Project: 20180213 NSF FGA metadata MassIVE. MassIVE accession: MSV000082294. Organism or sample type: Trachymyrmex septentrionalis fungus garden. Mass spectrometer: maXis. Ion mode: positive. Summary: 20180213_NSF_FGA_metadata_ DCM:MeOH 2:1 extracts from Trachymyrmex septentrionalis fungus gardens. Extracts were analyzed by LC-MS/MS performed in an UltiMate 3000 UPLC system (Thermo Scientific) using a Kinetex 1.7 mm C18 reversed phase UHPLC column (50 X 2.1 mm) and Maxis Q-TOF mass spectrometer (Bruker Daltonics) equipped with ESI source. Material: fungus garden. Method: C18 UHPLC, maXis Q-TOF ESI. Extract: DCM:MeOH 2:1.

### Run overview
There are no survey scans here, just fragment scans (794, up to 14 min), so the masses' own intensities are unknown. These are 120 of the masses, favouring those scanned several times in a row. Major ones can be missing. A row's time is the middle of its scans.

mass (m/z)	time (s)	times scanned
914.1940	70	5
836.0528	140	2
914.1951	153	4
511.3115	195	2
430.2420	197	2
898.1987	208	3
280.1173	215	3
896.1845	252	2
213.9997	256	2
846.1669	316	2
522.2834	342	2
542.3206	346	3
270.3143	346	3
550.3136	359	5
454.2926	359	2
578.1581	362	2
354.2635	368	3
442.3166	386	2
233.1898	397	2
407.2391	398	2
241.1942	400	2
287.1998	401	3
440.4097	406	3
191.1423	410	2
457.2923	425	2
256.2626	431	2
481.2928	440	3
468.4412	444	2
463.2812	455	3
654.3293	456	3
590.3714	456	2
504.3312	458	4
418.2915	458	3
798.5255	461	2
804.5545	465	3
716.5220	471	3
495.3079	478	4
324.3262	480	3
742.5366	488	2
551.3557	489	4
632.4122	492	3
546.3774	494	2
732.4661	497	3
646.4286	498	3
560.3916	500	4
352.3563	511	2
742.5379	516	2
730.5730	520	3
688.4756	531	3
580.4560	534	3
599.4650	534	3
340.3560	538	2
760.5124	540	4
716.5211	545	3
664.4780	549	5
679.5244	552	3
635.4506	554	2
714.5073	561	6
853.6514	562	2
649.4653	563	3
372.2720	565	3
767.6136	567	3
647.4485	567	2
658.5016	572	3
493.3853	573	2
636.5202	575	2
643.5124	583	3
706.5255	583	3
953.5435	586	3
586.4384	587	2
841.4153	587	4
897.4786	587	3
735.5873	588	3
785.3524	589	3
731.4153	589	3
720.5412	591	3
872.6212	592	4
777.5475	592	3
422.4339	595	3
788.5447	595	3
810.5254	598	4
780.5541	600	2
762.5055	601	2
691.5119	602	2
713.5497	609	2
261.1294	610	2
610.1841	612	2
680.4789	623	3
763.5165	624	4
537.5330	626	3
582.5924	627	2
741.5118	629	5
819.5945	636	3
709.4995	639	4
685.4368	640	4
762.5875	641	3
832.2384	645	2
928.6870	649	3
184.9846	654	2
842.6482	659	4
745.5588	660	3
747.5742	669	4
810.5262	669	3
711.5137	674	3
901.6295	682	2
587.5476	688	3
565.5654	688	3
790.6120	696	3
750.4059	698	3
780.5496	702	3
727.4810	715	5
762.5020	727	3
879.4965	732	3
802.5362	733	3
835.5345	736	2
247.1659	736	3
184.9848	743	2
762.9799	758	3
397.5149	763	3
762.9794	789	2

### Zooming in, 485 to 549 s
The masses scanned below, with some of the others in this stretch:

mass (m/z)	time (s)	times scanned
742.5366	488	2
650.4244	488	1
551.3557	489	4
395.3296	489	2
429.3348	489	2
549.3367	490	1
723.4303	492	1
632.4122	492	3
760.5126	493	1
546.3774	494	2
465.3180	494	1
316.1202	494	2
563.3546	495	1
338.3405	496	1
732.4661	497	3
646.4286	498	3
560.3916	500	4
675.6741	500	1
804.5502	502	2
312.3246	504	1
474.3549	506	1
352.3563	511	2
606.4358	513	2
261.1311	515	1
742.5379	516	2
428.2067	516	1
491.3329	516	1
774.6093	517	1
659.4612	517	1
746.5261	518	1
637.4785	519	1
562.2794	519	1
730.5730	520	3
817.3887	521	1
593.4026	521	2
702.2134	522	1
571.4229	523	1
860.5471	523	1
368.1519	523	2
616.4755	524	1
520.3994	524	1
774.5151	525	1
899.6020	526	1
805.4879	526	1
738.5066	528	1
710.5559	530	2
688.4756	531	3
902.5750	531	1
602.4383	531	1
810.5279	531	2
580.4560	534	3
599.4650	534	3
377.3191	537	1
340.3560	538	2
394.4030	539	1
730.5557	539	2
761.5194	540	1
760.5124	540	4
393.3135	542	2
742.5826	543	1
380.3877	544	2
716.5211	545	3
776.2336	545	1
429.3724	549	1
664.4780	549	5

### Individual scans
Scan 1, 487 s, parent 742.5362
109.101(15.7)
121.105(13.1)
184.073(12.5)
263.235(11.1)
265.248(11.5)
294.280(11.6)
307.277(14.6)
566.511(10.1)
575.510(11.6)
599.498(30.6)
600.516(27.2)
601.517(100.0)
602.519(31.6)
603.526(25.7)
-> The ion is C41H77NO8P+.
Peak formulas, by exact mass: 601.517 C39H69O4+; 566.511 C35H68NO4+; 294.280 C19H36NO+; 263.235 C18H31O+; 184.073 C5H15NO4P+; 109.101 C8H13+

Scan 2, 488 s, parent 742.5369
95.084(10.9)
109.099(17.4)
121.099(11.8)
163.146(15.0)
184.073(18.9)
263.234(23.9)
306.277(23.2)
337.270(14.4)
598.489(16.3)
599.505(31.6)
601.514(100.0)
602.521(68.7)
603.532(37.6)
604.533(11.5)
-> The ion is C41H77NO8P+. Likely class: Glycerophospholipids.
Peak formulas, by exact mass: 603.532 C39H71O4+; 602.521 C35H73NO4P+; 601.514 C39H69O4+; 599.505 C39H67O4+; 598.489 C35H69NO4P+; 306.277 C20H36NO+; 263.234 C18H31O+; 184.073 C5H15NO4P+; 95.084 C7H11+

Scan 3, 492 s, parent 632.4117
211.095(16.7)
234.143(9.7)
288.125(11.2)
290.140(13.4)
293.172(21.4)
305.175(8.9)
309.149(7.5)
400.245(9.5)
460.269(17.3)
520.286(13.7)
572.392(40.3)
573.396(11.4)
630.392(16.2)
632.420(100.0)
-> Mass differences fit C2H4O2 to 572.392.

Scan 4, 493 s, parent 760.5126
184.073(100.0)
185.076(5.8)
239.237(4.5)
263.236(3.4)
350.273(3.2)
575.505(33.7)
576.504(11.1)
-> PS 34:2, C40H74NO10P, [M+H]+; phosphatidylserine by its class-specific fragments.
Peak formulas, by exact mass: 575.505 C37H67O4+; 239.237 C16H31O+

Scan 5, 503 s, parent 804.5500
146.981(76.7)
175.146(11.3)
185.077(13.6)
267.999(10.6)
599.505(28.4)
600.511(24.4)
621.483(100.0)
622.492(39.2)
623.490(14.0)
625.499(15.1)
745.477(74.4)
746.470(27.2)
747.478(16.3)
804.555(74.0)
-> Ion C44H80NNaO8P+, likely [M+Na]+ of C44H80NO8P; structure open. Likely class: Glycerophospholipids.
Peak formulas, by exact mass: 804.555 precursor; 746.470 C40H70NNaO8P+ loss of C4H10; 745.477 C41H71NaO8P+ loss of C3H9N; 185.077 C7H14NaO4+; 146.981 C2H5NaO4P+

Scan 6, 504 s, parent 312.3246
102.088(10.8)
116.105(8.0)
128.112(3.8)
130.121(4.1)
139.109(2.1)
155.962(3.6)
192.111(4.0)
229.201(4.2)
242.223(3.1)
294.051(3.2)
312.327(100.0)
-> Best ion formula, uncertain: C20H42NO+.

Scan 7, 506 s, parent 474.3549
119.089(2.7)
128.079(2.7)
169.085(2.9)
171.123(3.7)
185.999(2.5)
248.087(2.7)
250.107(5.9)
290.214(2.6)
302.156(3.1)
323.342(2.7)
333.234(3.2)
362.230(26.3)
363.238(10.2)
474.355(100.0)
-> Best ion formula, uncertain: C29H48NO4+. A better scan would help confirm this.
Peak formulas, by exact mass: 474.355 precursor; 362.230 C21H32NO4+; 250.107 C13H16NO4+; 169.085 C9H13O3+

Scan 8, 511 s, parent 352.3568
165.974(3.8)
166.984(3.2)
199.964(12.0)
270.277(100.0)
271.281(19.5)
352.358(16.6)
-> Ion C23H46NO+, likely [M+H]+ of C23H45NO; structure open.
Possible structures for C23H45NO [M+H]+ (probability): 0.25 N-cyclohexylheptadecanamide, CCCCCCCCCCCCCCCCC(=O)NC1CCCCC1; 0.04 CCCCCCCCCCCCCCCC(=O)N(C)C1CCCCC1 (in silico); 0.71 other
Peak formulas, by exact mass: 352.358 precursor; 270.277 C17H36NO+ loss of C6H10

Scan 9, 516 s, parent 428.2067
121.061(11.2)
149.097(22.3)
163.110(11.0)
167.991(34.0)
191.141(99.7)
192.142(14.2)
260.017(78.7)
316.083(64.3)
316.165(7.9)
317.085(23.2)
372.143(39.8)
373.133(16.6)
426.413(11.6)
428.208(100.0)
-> Ion C25H34NOS2+, likely [M+H]+ of C25H33NOS2; structure open. Likely class: Benzothiazoles.
Peak formulas, by exact mass: 428.208 precursor; 372.143 C21H26NOS2+ loss of C4H8; 316.083 C17H18NOS2+; 191.141 C13H19O+; 163.110 C11H15O+; 149.097 C10H13O+

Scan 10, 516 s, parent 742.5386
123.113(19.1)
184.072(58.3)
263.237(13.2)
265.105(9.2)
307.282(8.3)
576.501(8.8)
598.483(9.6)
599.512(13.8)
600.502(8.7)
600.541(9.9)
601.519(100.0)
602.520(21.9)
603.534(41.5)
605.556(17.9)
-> The ion is C41H77NO8P+. Likely class: Glycerophospholipids.
Peak formulas, by exact mass: 603.534 C39H71O4+; 601.519 C39H69O4+; 599.512 C36H72O4P+; 265.105 C14H17O5+; 263.237 C18H31O+; 184.072 C5H15NO4P+

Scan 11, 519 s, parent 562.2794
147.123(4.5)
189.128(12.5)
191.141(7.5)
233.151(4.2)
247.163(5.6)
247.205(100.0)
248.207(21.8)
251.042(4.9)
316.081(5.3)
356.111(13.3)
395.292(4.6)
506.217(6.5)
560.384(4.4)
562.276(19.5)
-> Unknown.

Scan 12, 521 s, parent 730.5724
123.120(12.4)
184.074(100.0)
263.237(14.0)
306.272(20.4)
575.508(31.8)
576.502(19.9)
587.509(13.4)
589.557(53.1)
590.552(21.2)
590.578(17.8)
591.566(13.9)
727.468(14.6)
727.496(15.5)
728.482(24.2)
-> Best ion formula, uncertain: C41H81NO7P+.
Peak formulas, by exact mass: 590.552 C38H72NO3+; 589.557 C39H73O3+; 263.237 C18H31O+; 184.074 C5H15NO4P+

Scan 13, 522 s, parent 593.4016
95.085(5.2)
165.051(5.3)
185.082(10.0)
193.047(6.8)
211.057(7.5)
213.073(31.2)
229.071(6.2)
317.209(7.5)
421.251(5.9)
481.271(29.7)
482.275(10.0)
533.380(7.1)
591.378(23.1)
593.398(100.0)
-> Best ion formula, uncertain: C32H58NaO8+. A better scan would help confirm this.

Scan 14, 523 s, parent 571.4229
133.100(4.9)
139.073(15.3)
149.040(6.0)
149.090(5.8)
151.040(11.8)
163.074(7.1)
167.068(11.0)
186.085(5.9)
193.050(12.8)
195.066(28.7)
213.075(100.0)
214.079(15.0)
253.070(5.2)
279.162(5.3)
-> Best ion formula, uncertain: C32H59O8+. This ion alone may not settle the call.
Peak formulas, by exact mass: 253.070 C12H13O6+; 213.075 C10H13O5+; 193.050 C10H9O4+; 163.074 C10H11O2+; 133.100 C10H13+

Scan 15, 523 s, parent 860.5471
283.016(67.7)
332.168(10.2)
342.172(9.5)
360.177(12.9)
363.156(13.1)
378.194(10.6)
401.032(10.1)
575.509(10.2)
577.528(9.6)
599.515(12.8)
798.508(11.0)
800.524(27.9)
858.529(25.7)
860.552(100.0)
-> Mass differences fit C2H4O2 to 800.524.

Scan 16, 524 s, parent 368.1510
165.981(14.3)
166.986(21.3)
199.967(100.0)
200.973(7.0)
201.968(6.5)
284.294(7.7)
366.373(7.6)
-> Best ion formula, uncertain: C19H30NS3+. Some main peaks are unassigned, so the spectrum may be mixed.

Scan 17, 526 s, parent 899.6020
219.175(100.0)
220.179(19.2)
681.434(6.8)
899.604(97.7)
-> Best ion formula, uncertain: C56H83O9+.
Possible structures for C56H84O10 [M+H-H2O]+ (probability): 0.32 CC(C)(C)c1cc(CCC(=O)OCC(CO)(COC(=O)CCc2cc(C(C)(C)C)c(O)c(C(C)(C)C)c2)COC(=O)CCc2cc(C(C)(C)C)c(O)c(C(C)(C)C)c2)cc(C(C)(C)C)c1O; 0.68 other
Peak formulas, by exact mass: 899.604 precursor; 681.434 C41H61O8+; 219.175 C15H23O+

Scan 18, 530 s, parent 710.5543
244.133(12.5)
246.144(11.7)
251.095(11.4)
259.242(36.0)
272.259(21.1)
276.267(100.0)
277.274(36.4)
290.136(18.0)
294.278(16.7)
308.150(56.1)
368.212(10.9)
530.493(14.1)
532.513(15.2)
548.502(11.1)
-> Best ion formula, uncertain: C41H76NO8+. Likely class: Sphingolipids.
Peak formulas, by exact mass: 548.502 C35H66NO3+; 530.493 C35H64NO2+; 308.150 C16H22NO5+; 294.278 C19H36NO+; 276.267 C19H34N+; 272.259 C16H34NO2+; 259.242 C19H31+; 244.133 C15H18NO2+

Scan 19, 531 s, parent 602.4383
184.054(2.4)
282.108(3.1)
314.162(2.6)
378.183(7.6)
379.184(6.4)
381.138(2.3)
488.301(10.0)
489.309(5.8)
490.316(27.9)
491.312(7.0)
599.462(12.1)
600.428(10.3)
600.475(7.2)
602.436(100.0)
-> Best ion formula, uncertain: C34H61NNaO6+. A better scan would help confirm this.

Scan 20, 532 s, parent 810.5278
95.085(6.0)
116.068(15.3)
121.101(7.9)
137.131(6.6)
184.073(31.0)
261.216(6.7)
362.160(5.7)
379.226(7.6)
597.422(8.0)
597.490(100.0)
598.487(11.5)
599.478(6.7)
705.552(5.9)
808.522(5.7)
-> Likely the lipid PS 38:5 (C44H76NO10P, [M+H]+).
Peak formulas, by exact mass: 362.160 C19H24NO6+; 184.073 C5H15NO4P+; 121.101 C9H13+; 95.085 C7H11+

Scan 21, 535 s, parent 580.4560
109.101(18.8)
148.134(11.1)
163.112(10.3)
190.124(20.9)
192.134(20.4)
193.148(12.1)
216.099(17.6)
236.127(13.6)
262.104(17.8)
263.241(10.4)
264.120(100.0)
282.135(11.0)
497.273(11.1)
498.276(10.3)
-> Best ion formula, uncertain: C34H62NO6+. This ion alone may not settle the call. Some main peaks are unassigned, so the spectrum may be mixed.

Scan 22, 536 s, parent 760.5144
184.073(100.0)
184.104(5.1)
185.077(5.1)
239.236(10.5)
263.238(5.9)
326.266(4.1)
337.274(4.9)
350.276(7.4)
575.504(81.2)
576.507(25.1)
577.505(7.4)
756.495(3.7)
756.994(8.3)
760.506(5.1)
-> Level 3: PS 34:2 | C40H74NO10P | [M+H]+.
Peak formulas, by exact mass: 760.506 precursor; 575.504 C37H67O4+; 337.274 C21H37O3+; 326.266 C19H36NO3+; 263.238 C18H31O+; 239.236 C16H31O+

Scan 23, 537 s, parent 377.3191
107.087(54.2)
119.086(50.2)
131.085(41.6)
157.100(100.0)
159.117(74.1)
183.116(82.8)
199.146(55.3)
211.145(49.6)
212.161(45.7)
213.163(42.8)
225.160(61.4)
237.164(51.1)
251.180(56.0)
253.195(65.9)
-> Ion C28H41+, likely [M+H-2H2O]+ of C28H44O2; structure open. A better scan would help confirm this.
Possible structures for C28H44O2 [M+H-2H2O]+ (probability): 0.35 1alpha-hydroxyvitamin D2, C=C1C(=CC=C2CCCC3(C)C2CCC3C(C)C=CC(C)C(C)C)CC(O)CC1O; 0.03 CC1=C(C=CC2=CCCC3(C)C2CCC3C(C)C=CC(C)C(C)C)CC(O)CC1O; 0.62 other
Peak formulas, by exact mass: 253.195 C19H25+; 251.180 C19H23+; 237.164 C18H21+; 213.163 C16H21+; 199.146 C15H19+; 183.116 C14H15+; 159.117 C12H15+; 157.100 C12H13+; 131.085 C10H11+; 119.086 C9H11+

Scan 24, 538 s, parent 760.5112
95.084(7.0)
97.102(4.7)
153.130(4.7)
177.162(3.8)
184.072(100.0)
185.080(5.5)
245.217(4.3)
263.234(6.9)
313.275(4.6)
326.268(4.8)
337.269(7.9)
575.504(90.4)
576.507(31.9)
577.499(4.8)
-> PS 34:2, C40H74NO10P, [M+H]+; phosphatidylserine by its class-specific fragments.
Peak formulas, by exact mass: 575.504 C37H67O4+; 326.268 C19H36NO3+; 263.234 C18H31O+; 185.080 C9H13O4+; 97.102 C7H13+

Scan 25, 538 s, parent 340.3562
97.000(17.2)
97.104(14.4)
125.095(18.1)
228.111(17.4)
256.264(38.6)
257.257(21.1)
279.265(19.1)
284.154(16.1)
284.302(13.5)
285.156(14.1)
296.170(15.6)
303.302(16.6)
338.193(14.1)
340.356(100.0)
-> The ion is C22H46NO+. A better scan would help confirm this.

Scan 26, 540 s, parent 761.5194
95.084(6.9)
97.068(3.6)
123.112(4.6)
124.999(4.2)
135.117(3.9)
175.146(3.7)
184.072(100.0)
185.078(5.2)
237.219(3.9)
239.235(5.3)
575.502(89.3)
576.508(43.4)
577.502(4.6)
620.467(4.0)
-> Tentatively the lipid PS 34:2 (C40H74NO10P, [M+H]+). The selected precursor is its M+1 isotope peak.

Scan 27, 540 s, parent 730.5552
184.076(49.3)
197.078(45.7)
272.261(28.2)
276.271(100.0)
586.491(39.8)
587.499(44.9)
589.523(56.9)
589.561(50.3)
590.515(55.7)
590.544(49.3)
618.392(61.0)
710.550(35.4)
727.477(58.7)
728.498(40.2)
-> Mass differences fit HF to 710.550.

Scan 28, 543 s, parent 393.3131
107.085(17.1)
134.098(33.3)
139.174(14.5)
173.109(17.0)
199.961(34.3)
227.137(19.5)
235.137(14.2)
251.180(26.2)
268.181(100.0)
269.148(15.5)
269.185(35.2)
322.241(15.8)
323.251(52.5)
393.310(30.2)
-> Best ion formula, uncertain: C28H41O+. A better scan would help confirm this. Some main peaks are unassigned, so the spectrum may be mixed.

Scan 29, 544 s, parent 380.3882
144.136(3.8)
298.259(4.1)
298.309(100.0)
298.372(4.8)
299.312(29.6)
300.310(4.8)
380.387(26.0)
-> The ion is C25H50NO+. A better scan would help confirm this.
Peak formulas, by exact mass: 380.387 precursor; 298.309 C19H40NO+ loss of C6H10

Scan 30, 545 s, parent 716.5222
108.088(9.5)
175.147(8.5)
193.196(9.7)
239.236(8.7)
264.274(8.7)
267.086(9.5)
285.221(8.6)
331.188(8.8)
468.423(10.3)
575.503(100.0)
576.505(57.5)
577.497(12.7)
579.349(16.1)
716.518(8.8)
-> Lipid: PE 34:2 (C39H74NO8P, [M+H]+).
Peak formulas, by exact mass: 716.518 precursor; 575.503 C37H67O4+; 285.221 C20H29O+; 239.236 C16H31O+; 193.196 C14H25+; 175.147 C13H19+

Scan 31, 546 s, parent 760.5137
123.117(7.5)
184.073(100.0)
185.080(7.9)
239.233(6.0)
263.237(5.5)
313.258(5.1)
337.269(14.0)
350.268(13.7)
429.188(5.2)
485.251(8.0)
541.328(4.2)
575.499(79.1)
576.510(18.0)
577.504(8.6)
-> Level 3: PS 34:2 | C40H74NO10P | [M+H]+.
Peak formulas, by exact mass: 577.504 C33H69O7+; 576.510 C33H71NO4P+; 575.499 C37H67O4+; 541.328 C29H50O7P+; 485.251 C21H42O10P+; 429.188 C17H34O10P+; 350.268 C21H36NO3+; 263.237 C18H31O+; 185.080 C9H13O4+; 123.117 C9H15+

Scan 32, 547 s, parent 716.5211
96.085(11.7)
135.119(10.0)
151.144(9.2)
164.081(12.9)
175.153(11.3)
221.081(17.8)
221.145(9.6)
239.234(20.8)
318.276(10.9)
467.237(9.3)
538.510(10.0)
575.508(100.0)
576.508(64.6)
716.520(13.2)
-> PE 34:2, C39H74NO8P, [M+H]+; phosphatidylethanolamine by its class-specific fragments.
Peak formulas, by exact mass: 716.520 precursor; 576.508 C33H71NO4P+; 239.234 C16H31O+; 221.081 C12H13O4+

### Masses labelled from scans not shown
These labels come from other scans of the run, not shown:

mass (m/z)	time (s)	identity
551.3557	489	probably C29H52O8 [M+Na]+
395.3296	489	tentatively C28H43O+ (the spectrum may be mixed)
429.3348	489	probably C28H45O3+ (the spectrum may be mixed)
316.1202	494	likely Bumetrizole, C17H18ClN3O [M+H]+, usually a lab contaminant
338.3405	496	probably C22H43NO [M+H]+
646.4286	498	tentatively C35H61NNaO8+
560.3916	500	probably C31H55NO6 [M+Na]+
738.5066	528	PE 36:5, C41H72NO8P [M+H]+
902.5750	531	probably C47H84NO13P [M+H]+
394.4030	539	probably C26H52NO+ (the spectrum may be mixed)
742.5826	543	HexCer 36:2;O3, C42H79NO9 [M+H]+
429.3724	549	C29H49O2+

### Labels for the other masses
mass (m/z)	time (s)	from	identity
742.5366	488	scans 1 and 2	C41H77NO8P+
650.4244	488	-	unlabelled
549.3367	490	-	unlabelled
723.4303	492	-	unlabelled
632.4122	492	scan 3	unlabelled
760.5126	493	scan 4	PS 34:2, C40H74NO10P [M+H]+
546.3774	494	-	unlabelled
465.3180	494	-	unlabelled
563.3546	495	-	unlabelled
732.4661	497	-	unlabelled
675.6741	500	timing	probably [2M+H]+ of the molecule that gives 338.3405 (C22H43NO)
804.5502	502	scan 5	probably C44H80NO8P [M+Na]+
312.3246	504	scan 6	tentatively C20H42NO+
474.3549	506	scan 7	tentatively C29H48NO4+
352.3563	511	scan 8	probably C23H45NO [M+H]+
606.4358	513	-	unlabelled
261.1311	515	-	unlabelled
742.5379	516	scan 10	C41H77NO8P+
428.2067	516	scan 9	probably C25H33NOS2 [M+H]+
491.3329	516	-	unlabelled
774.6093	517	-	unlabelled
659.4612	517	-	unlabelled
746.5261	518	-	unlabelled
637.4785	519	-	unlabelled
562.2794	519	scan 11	unlabelled
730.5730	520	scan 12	tentatively C41H81NO7P+
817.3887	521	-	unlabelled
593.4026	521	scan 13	tentatively C32H58NaO8+
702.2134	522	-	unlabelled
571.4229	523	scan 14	tentatively C32H59O8+
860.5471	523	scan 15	unlabelled
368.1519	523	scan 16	tentatively C19H30NS3+ (the spectrum may be mixed)
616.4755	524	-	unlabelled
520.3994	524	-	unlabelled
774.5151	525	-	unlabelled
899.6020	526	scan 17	tentatively C56H83O9+
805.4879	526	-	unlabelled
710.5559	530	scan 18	tentatively C41H76NO8+
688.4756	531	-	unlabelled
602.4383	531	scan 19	tentatively C34H61NNaO6+
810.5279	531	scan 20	likely PS 38:5, C44H76NO10P [M+H]+
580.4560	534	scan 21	tentatively C34H62NO6+ (the spectrum may be mixed)
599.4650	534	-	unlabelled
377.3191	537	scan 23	probably C28H44O2 [M+H-2H2O]+
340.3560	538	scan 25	probably C22H46NO+
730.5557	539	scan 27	unlabelled
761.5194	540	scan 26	perhaps an isotope peak of C40H75NO10P+
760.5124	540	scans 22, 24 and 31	PS 34:2, C40H74NO10P [M+H]+
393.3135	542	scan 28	tentatively C28H41O+ (the spectrum may be mixed)
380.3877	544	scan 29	probably C25H50NO+
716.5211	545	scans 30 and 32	PE 34:2, C39H74NO8P [M+H]+
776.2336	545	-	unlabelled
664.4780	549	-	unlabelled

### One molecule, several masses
- At 496 s, 2 masses probably come from one molecule, C22H43NO: 338.3405 [M+H]+ and 675.6741 [2M+H]+.